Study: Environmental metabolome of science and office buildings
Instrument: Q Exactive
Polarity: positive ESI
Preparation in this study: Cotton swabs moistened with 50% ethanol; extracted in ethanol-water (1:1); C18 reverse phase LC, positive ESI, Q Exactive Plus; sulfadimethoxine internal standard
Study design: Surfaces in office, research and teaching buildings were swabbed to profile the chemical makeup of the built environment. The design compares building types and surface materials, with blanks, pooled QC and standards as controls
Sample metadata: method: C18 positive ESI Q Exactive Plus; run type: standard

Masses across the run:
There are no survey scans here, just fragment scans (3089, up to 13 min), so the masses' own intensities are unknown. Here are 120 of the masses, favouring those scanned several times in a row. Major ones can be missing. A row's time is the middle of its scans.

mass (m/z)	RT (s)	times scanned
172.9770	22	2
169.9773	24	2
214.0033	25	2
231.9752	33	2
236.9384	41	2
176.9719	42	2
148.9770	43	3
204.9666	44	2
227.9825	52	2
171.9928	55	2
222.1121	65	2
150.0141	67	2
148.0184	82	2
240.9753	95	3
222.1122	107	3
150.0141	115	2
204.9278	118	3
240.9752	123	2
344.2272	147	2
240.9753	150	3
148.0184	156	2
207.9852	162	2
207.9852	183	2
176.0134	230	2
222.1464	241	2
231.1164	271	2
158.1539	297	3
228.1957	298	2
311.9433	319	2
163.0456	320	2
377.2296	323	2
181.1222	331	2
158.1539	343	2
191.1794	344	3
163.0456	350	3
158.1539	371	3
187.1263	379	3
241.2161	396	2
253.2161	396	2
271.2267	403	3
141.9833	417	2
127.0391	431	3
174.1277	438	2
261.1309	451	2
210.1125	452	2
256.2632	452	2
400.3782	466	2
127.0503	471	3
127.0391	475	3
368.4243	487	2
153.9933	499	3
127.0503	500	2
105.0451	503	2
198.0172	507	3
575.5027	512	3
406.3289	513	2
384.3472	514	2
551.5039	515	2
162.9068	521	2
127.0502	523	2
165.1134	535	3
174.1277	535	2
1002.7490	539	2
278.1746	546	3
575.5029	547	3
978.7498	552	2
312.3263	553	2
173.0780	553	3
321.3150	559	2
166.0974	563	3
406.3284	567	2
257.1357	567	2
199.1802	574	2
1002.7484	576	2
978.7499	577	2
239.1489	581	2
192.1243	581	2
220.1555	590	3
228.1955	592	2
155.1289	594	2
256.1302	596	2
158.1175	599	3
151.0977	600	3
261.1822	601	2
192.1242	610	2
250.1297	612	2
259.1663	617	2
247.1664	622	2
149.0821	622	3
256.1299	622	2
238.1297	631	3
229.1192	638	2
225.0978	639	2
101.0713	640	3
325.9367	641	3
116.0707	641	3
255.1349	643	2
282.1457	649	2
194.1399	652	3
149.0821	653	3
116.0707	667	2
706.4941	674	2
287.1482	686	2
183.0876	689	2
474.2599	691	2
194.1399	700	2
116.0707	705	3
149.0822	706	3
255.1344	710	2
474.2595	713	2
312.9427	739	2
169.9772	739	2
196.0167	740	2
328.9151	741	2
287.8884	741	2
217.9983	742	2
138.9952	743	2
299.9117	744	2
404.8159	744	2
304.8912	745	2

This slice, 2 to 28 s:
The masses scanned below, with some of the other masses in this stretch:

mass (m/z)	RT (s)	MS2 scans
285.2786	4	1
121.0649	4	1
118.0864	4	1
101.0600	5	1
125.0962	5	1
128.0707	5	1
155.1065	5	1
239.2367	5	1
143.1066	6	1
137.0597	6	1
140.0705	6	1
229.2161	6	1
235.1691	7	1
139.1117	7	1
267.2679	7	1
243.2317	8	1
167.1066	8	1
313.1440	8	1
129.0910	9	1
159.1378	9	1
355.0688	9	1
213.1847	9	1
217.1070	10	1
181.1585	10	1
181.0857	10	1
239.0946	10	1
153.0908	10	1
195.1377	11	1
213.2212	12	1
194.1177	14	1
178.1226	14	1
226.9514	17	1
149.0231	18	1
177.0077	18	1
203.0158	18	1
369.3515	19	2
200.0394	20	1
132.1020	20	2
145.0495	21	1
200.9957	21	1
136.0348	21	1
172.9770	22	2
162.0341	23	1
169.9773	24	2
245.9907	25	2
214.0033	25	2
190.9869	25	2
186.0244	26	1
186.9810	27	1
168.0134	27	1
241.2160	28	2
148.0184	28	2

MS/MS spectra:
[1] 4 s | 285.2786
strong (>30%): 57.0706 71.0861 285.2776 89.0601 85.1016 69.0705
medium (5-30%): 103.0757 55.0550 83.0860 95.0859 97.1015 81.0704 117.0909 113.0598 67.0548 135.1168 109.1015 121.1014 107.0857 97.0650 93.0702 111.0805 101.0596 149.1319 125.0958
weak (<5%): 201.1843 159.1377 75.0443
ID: Tentative: Methyl heptadecanoate (C18H36O2, [M+H]+), CCCCCCCCCCCCCCCCC(=O)OC, or a close isomer. Lipid shorthand: FA 17:0 methyl ester. Chain, branch and double-bond positions are not determined. (Lipids and lipid-like molecules / Fatty Acyls).
Peak assignments:
- 285.2776 precursor
- 103.0757 C5H11O2+
- 95.0859 C7H11+
- 83.0860 C6H11+
- 81.0704 C6H9+
- 71.0861 C5H11+
- 69.0705 C5H9+
- 67.0548 C5H7+
- 57.0706 C4H9+

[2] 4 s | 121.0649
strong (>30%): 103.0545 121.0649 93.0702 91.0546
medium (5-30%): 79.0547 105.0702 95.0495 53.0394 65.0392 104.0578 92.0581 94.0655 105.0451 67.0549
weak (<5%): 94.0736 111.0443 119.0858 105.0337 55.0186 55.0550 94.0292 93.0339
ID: Ion formula C8H9O+; adduct and structure open. Confidence 1.00. Class: Benzene and substituted derivatives.
Peak assignments:
- 121.0649 precursor
- 103.0545 C8H7+ loss of H2O
- 95.0495 C6H7O+ loss of C2H2
- 93.0702 C7H9+ loss of CO
- 91.0546 C7H7+ loss of CH2O
- 79.0547 C6H7+ loss of C2H2O
- 67.0549 C5H7+ loss of C3H2O
- 65.0392 C5H5+ loss of C3H4O
- 53.0394 C4H5+ loss of C4H4O

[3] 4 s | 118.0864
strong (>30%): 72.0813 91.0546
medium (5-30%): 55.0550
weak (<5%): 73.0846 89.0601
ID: Ion formula C5H12NO2+; adduct and structure open. Confidence 0.99. Class: Carboxylic acids and derivatives.
Peak assignments:
- 72.0813 C4H10N+ loss of CH2O2
- 55.0550 C4H7+ loss of CH5NO2

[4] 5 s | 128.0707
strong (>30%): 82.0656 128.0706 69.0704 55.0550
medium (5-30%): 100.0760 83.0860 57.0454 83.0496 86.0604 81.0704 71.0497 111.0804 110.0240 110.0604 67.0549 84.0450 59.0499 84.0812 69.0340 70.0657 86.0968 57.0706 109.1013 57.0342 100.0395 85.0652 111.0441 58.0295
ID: Ion formula C6H10NO2+; adduct and structure open. Confidence 1.00.
Peak assignments:
- 128.0706 precursor
- 111.0441 C6H7O2+ loss of NH3
- 110.0604 C6H8NO+ loss of H2O
- 100.0760 C5H10NO+ loss of CO
- 100.0395 C4H6NO2+ loss of C2H4
- 86.0604 C4H8NO+ loss of C2H2O
- 85.0652 C5H9O+ loss of HNCO
- 84.0812 C5H10N+ loss of CO2
- 84.0450 C4H6NO+ loss of C2H4O
- 83.0496 C5H7O+ loss of CH3NO
- 82.0656 C5H8N+ loss of CH2O2
- 71.0497 C4H7O+ loss of C2H3NO
- 70.0657 C4H8N+ loss of C2H2O2
- 69.0704 C5H9+ loss of CHNO2
- 69.0340 C4H5O+ loss of C2H5NO
- 67.0549 C5H7+ loss of CH3NO2
- 59.0499 C3H7O+ loss of C3H3NO
- 58.0295 C2H4NO+ loss of C4H6O
- 57.0706 C4H9+ loss of C2HNO2
- 57.0342 C3H5O+ loss of C3H5NO
- 55.0550 C4H7+ loss of C2H3NO2

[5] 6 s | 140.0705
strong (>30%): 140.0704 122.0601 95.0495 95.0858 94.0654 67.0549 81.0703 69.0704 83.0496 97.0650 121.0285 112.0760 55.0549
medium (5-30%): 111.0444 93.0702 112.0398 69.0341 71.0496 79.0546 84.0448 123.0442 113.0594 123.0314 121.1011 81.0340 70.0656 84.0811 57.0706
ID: Ion formula C7H10NO2+; adduct and structure open. Confidence 0.98.
Peak assignments:
- 140.0704 precursor
- 123.0442 C7H7O2+ loss of NH3
- 122.0601 C7H8NO+ loss of H2O
- 113.0594 C6H9O2+ loss of HCN
- 112.0760 C6H10NO+ loss of CO
- 112.0398 C5H6NO2+ loss of C2H4
- 111.0444 C6H7O2+ loss of CH3N
- 97.0650 C6H9O+ loss of HNCO
- 95.0495 C6H7O+ loss of CH3NO
- 94.0654 C6H8N+ loss of CH2O2
- 84.0811 C5H10N+ loss of C2O2
- 84.0448 C4H6NO+ loss of C3H4O
- 83.0496 C5H7O+ loss of C2H3NO
- 81.0703 C6H9+ loss of CHNO2
- 81.0340 C5H5O+ loss of C2H5NO
- 79.0546 C6H7+ loss of CH3NO2
- 71.0496 C4H7O+ loss of C3H3NO
- 70.0656 C4H8N+ loss of C3H2O2
- 69.0704 C5H9+ loss of C2HNO2
- 69.0341 C4H5O+ loss of C3H5NO
- 67.0549 C5H7+ loss of C2H3NO2
- 57.0706 C4H9+ loss of C3HNO2
- 55.0549 C4H7+ loss of C3H3NO2

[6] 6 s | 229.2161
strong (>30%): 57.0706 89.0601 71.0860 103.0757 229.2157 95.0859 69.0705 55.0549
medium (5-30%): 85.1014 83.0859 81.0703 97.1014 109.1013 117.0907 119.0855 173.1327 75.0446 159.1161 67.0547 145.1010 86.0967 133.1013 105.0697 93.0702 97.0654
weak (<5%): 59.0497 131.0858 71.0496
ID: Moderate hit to Myristic acid, CCCCCCCCCCCCCC(=O)O; C14H28O2 as [M+H]+. The formula is firmer than the structure. Shorthand FA 14:0. The spectrum does not separate it from FA 14:0. Class: Fatty Acyls.
Peak assignments:
- 229.2157 precursor
- 103.0757 C5H11O2+
- 97.1014 C7H13+
- 95.0859 C7H11+
- 85.1014 C6H13+
- 83.0859 C6H11+
- 81.0703 C6H9+
- 71.0860 C5H11+
- 71.0496 C4H7O+
- 69.0705 C5H9+
- 59.0497 C3H7O+
- 57.0706 C4H9+
- 55.0549 C4H7+

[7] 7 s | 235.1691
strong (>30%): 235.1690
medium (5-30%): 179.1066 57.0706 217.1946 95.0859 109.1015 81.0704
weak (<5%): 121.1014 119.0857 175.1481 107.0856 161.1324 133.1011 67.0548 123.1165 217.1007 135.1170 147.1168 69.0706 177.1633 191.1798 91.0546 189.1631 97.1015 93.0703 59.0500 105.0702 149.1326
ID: Likely formula C15H22O2 ([M+H]+, ion C15H23O2+). Confidence 0.97.
Peak assignments:
- 235.1690 precursor
- 191.1798 C14H23+ loss of CO2
- 189.1631 C14H21+ loss of CH2O2
- 179.1066 C11H15O2+ loss of C4H8
- 177.1633 C13H21+ loss of C2H2O2
- 175.1481 C13H19+ loss of C2H4O2
- 161.1324 C12H17+ loss of C3H6O2
- 149.1326 C11H17+ loss of C4H6O2
- 147.1168 C11H15+ loss of C4H8O2
- 135.1170 C10H15+
- 133.1011 C10H13+
- 123.1165 C9H15+
- 121.1014 C9H13+
- 119.0857 C9H11+
- 109.1015 C8H13+
- 107.0856 C8H11+
- 105.0702 C8H9+
- 97.1015 C7H13+
- 95.0859 C7H11+
- 93.0703 C7H9+
- 91.0546 C7H7+
- 81.0704 C6H9+
- 69.0706 C5H9+
- 67.0548 C5H7+
- 59.0500 C3H7O+
- 57.0706 C4H9+
Candidates for C15H22O2 [M+H]+, with the chance of each:
- 3,5-Ditert-butyl-4-hydroxybenzaldehyde, CC(C)(C)c1cc(C=O)cc(C(C)(C)C)c1O (0.11)
- 3,5-Di-tert-butylsalicylaldehyde, CC(C)(C)c1cc(C=O)c(O)c(C(C)(C)C)c1 (0.11)
- 3,5-Di-tert-butylbenzoic acid, CC(C)(C)c1cc(C(=O)O)cc(C(C)(C)C)c1 (0.04)
- none of these (0.74)

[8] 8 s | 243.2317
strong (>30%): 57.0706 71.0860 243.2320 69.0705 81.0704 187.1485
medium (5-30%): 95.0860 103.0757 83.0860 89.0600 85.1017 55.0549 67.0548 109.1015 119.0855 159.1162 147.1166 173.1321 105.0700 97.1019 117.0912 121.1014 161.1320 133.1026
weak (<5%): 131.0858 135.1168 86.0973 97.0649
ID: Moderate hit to Pentadecanoic acid, C(CC)CCCCCCCCCCCC(=O)O; C15H30O2 as [M+H]+. The formula is firmer than the structure. Chain, branch and double-bond positions are not determined. Class: Lipids and lipid-like molecules / Fatty Acyls.
Peak assignments:
- 243.2320 precursor
- 117.0912 C6H13O2+
- 103.0757 C5H11O2+
- 97.1019 C7H13+
- 97.0649 C6H9O+
- 95.0860 C7H11+
- 85.1017 C6H13+
- 83.0860 C6H11+
- 81.0704 C6H9+
- 71.0860 C5H11+
- 69.0705 C5H9+
- 67.0548 C5H7+
- 57.0706 C4H9+
- 55.0549 C4H7+

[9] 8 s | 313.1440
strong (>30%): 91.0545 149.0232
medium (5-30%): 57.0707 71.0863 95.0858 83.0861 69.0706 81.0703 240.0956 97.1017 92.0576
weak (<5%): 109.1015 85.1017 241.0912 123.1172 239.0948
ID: [M+H]+ of C19H20O4: Benzyl butyl phthalate, CCCCOC(=O)c1ccccc1C(=O)OCc1ccccc1, or an isomer much like it. Confidence 0.92. Class: Benzene and substituted derivatives.
Peak assignments:
- 149.0232 C8H5O3+
- 97.1017 C7H13+
- 95.0858 C7H11+
- 91.0545 C7H7+
- 83.0861 C6H11+
- 81.0703 C6H9+
- 71.0863 C5H11+
- 69.0706 C5H9+
- 57.0707 C4H9+
Candidates for C19H20O4 [M+H]+, with the chance of each:
- Benzyl butyl phthalate, CCCCOC(=O)c1ccccc1C(=O)OCc1ccccc1 (0.45)
- none of these (0.55)

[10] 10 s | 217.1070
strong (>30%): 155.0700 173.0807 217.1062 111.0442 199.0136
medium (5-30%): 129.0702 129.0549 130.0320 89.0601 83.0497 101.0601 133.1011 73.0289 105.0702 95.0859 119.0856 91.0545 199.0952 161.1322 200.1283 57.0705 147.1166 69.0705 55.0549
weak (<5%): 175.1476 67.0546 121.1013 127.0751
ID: Ion formula C10H17O5+; adduct and structure open. Confidence 0.93.
Peak assignments:
- 217.1062 precursor
- 173.0807 C8H13O4+ loss of C2H4O
- 155.0700 C8H11O3+ loss of C2H6O2
- 129.0549 C6H9O3+ loss of C4H8O2
- 119.0856 C9H11+
- 111.0442 C6H7O2+
- 105.0702 C8H9+
- 101.0601 C5H9O2+
- 95.0859 C7H11+
- 91.0545 C7H7+
- 89.0601 C4H9O2+
- 83.0497 C5H7O+
- 73.0289 C3H5O2+
- 69.0705 C5H9+
- 57.0705 C4H9+
- 55.0549 C4H7+

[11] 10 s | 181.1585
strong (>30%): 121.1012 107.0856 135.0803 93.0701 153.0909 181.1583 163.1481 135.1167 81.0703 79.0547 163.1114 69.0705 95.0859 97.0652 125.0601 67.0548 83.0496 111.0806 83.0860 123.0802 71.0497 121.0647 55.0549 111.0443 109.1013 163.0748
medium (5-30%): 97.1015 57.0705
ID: Ion formula C12H21O+; adduct and structure open. Confidence 1.00.
Peak assignments:
- 181.1583 precursor
- 163.1481 C12H19+ loss of H2O
- 135.1167 C10H15+ loss of C2H6O
- 123.0802 C8H11O+ loss of C4H10
- 121.1012 C9H13+ loss of C3H8O
- 111.0806 C7H11O+ loss of C5H10
- 109.1013 C8H13+ loss of C4H8O
- 107.0856 C8H11+ loss of C4H10O
- 97.1015 C7H13+ loss of C5H8O
- 97.0652 C6H9O+ loss of C6H12
- 95.0859 C7H11+ loss of C5H10O
- 93.0701 C7H9+ loss of C5H12O
- 83.0860 C6H11+ loss of C6H10O
- 83.0496 C5H7O+ loss of C7H14
- 81.0703 C6H9+
- 79.0547 C6H7+
- 71.0497 C4H7O+
- 69.0705 C5H9+
- 67.0548 C5H7+
- 57.0705 C4H9+
- 55.0549 C4H7+

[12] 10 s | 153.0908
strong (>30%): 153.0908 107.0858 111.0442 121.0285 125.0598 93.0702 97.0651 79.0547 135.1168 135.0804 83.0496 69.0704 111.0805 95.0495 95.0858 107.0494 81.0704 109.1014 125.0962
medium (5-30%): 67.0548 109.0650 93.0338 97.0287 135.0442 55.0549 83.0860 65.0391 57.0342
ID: Ion formula C9H13O2+; adduct and structure open. Confidence 1.00.
Peak assignments:
- 153.0908 precursor
- 135.0804 C9H11O+ loss of H2O
- 125.0962 C8H13O+ loss of CO
- 125.0598 C7H9O2+ loss of C2H4
- 111.0805 C7H11O+ loss of C2H2O
- 111.0442 C6H7O2+ loss of C3H6
- 109.1014 C8H13+ loss of CO2
- 109.0650 C7H9O+ loss of C2H4O
- 107.0858 C8H11+ loss of CH2O2
- 107.0494 C7H7O+ loss of C2H6O
- 97.0651 C6H9O+ loss of C3H4O
- 97.0287 C5H5O2+ loss of C4H8
- 95.0858 C7H11+ loss of C2H2O2
- 95.0495 C6H7O+ loss of C3H6O
- 93.0702 C7H9+ loss of C2H4O2
- 93.0338 C6H5O+ loss of C3H8O
- 83.0860 C6H11+ loss of C3H2O2
- 83.0496 C5H7O+ loss of C4H6O
- 81.0704 C6H9+ loss of C3H4O2
- 79.0547 C6H7+ loss of C3H6O2
- 69.0704 C5H9+ loss of C4H4O2
- 67.0548 C5H7+ loss of C4H6O2
- 65.0391 C5H5+ loss of C4H8O2
- 57.0342 C3H5O+ loss of C6H8O
- 55.0549 C4H7+ loss of C5H6O2

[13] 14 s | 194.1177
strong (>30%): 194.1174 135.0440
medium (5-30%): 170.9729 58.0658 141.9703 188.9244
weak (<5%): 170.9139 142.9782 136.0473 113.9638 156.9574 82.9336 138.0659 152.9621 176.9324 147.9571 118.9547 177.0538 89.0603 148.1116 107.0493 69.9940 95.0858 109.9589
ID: Ion formula C11H16NO2+; adduct and structure open. Confidence 0.99.
Peak assignments:
- 194.1174 precursor
- 135.0440 C8H7O2+ loss of C3H9N
- 58.0658 C3H8N+
Candidates, with the chance of each:
- 4-[2-(methylamino)propyl]benzoic acid, CNC(C)Cc1ccc(C(=O)O)cc1 as [M+H]+ (0.06)
- 3,4-Methylenedioxy-N-methylamphetamine (MDMA), CNC(C)Cc1ccc2c(c1)OCO2 as [M+H]+ (0.06)
- (4-carboxyphenyl)methyl-trimethylazanium, C[N+](C)(C)Cc1ccc(C(=O)O)cc1 as [M]+ (0.05)
- none of these (0.83)

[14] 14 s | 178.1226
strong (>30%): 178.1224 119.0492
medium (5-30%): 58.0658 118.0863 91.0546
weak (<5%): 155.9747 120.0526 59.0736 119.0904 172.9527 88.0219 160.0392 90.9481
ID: Ion formula C11H16NO+; adduct and structure open. Confidence 1.00.
Peak assignments:
- 178.1224 precursor
- 119.0492 C8H7O+ loss of C3H9N
- 91.0546 C7H7+ loss of C4H9NO
- 58.0658 C3H8N+
Candidates for C11H16NO [M]+, with the chance of each:
- (3-formylphenyl)methyl-trimethylazanium, C[N+](C)(C)Cc1cccc(C=O)c1 (0.34)
- (2-formylphenyl)methyl-trimethylazanium, C[N+](C)(C)Cc1ccccc1C=O (0.27)
- trimethyl(phenacyl)azanium, C[N+](C)(C)CC(=O)c1ccccc1 (0.16)
- (4-formylphenyl)methyl-trimethylazanium, C[N+](C)(C)Cc1ccc(C=O)cc1 (0.04)
- none of these (0.19)

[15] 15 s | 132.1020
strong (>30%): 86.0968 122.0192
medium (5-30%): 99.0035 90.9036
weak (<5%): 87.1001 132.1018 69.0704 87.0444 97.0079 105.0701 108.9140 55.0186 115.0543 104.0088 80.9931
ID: Likely formula C6H13NO2 ([M+H]+, ion C6H14NO2+). Confidence 0.98. Class: Carboxylic acids and derivatives.
Peak assignments:
- 132.1018 precursor
- 86.0968 C5H12N+ loss of CH2O2
- 69.0704 C5H9+ loss of CH5NO2
Candidates for C6H13NO2 [M+H]+, with the chance of each:
- Leucine, CC(C)CC(N)C(=O)O (0.30)
- Isoleucine, CCC(C)C(N)C(=O)O (0.13)
- Norleucine, CCCCC(N)C(=O)O (0.03)
- none of these (0.54)

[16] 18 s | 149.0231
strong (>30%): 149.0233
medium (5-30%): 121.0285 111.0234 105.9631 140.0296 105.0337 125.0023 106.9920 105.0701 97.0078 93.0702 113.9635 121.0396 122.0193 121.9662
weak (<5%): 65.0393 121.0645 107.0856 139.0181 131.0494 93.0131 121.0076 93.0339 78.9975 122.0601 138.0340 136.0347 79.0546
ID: Ion formula C8H5O3+; adduct and structure open.

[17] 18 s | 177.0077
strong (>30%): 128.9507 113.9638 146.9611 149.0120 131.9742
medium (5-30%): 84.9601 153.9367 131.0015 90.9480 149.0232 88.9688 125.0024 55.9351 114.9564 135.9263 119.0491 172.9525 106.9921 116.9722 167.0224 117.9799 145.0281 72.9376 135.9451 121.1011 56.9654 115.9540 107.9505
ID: Reads as inorganic or metal-containing ion. Confidence 0.80.

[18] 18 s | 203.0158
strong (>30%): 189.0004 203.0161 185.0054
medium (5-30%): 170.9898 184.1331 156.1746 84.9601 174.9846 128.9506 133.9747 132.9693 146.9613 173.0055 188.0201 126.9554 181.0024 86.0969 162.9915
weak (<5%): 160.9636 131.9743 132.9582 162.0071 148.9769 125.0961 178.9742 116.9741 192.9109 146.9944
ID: Probably not a sample metabolite as such: calcium adduct ion, CaC5H11N2O2S+. Confidence 0.51.

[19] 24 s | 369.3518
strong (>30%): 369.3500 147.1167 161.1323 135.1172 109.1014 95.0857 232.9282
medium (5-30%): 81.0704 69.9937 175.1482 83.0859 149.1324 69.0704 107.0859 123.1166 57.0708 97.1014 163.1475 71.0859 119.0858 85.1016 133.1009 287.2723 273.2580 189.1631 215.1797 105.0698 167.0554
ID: Ion formula C27H45+; adduct and structure open. Confidence 1.00. Class: Steroids and steroid derivatives.
Peak assignments:
- 369.3500 precursor
- 273.2580 C20H33+ loss of C7H12
- 215.1797 C16H23+
- 189.1631 C14H21+
- 175.1482 C13H19+
- 163.1475 C12H19+
- 161.1323 C12H17+
- 149.1324 C11H17+
- 147.1167 C11H15+
- 135.1172 C10H15+
- 133.1009 C10H13+
- 123.1166 C9H15+
- 119.0858 C9H11+
- 109.1014 C8H13+
- 107.0859 C8H11+
- 105.0698 C8H9+
- 97.1014 C7H13+
- 95.0857 C7H11+
- 85.1016 C6H13+
- 83.0859 C6H11+
- 81.0704 C6H9+
- 71.0859 C5H11+
- 69.0704 C5H9+
- 57.0708 C4H9+

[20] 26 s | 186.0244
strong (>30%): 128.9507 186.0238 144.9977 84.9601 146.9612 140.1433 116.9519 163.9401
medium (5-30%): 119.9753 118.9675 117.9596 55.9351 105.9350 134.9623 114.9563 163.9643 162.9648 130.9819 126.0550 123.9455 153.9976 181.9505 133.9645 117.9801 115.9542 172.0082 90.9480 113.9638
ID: Reads as inorganic or metal-containing ion. Confidence 0.80.

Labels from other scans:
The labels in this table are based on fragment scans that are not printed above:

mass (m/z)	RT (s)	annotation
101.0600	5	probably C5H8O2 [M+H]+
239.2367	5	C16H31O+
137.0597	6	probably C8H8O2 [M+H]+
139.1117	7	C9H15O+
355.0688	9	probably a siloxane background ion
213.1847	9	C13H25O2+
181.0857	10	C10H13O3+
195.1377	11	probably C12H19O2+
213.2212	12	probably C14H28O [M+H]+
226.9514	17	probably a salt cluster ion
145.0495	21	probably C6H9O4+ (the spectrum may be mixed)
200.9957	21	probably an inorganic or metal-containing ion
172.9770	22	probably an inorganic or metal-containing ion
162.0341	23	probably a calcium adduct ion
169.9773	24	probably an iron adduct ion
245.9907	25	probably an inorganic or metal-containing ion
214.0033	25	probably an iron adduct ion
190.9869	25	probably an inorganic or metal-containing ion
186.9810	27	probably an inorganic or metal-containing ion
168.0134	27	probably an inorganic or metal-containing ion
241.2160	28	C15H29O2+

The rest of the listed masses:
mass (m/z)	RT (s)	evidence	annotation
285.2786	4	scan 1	tentatively Methyl heptadecanoate or an isomer, C18H36O2 [M+H]+, often an added standard
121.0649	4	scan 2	C8H9O+
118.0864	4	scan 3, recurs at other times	C5H12NO2+ (perhaps background, or a peak's tail)
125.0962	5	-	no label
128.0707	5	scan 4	C6H10NO2+
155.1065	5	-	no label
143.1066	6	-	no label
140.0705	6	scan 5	C7H10NO2+
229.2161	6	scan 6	tentatively Myristic acid or an isomer, C14H28O2 [M+H]+
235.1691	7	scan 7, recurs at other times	probably C15H22O2 [M+H]+ (perhaps background, or a peak's tail)
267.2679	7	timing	probably [M+H-H2O]+ of the molecule that gives 285.2786 (tentatively Methyl heptadecanoate or an isomer), often an added standard
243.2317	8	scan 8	tentatively Pentadecanoic acid or an isomer, C15H30O2 [M+H]+
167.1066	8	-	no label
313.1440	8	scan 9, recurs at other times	Benzyl butyl phthalate or an isomer, C19H20O4 [M+H]+, usually a lab contaminant (perhaps background, or a peak's tail)
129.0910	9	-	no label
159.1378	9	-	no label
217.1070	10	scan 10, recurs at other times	C10H17O5+ (perhaps background, or a peak's tail)
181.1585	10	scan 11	C12H21O+
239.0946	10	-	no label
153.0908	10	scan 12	C9H13O2+
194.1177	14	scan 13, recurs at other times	C11H16NO2+ (perhaps background, or a peak's tail)
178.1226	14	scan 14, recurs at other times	C11H16NO+ (perhaps background, or a peak's tail)
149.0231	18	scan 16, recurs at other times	probably C8H5O3+ (perhaps background, or a peak's tail)
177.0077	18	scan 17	probably an inorganic or metal-containing ion
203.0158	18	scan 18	probably a calcium adduct ion
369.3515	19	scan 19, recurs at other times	C27H45+ (perhaps background, or a peak's tail)
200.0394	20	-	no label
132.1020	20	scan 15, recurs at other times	probably C6H13NO2 [M+H]+ (perhaps background, or a peak's tail)
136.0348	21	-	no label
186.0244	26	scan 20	probably an inorganic or metal-containing ion
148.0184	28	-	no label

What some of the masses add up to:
- At 4 s, 2 masses probably come from one molecule, tentatively Methyl heptadecanoate or an isomer (C18H36O2), often an added standard: 285.2786 [M+H]+ and 267.2679 [M+H-H2O]+.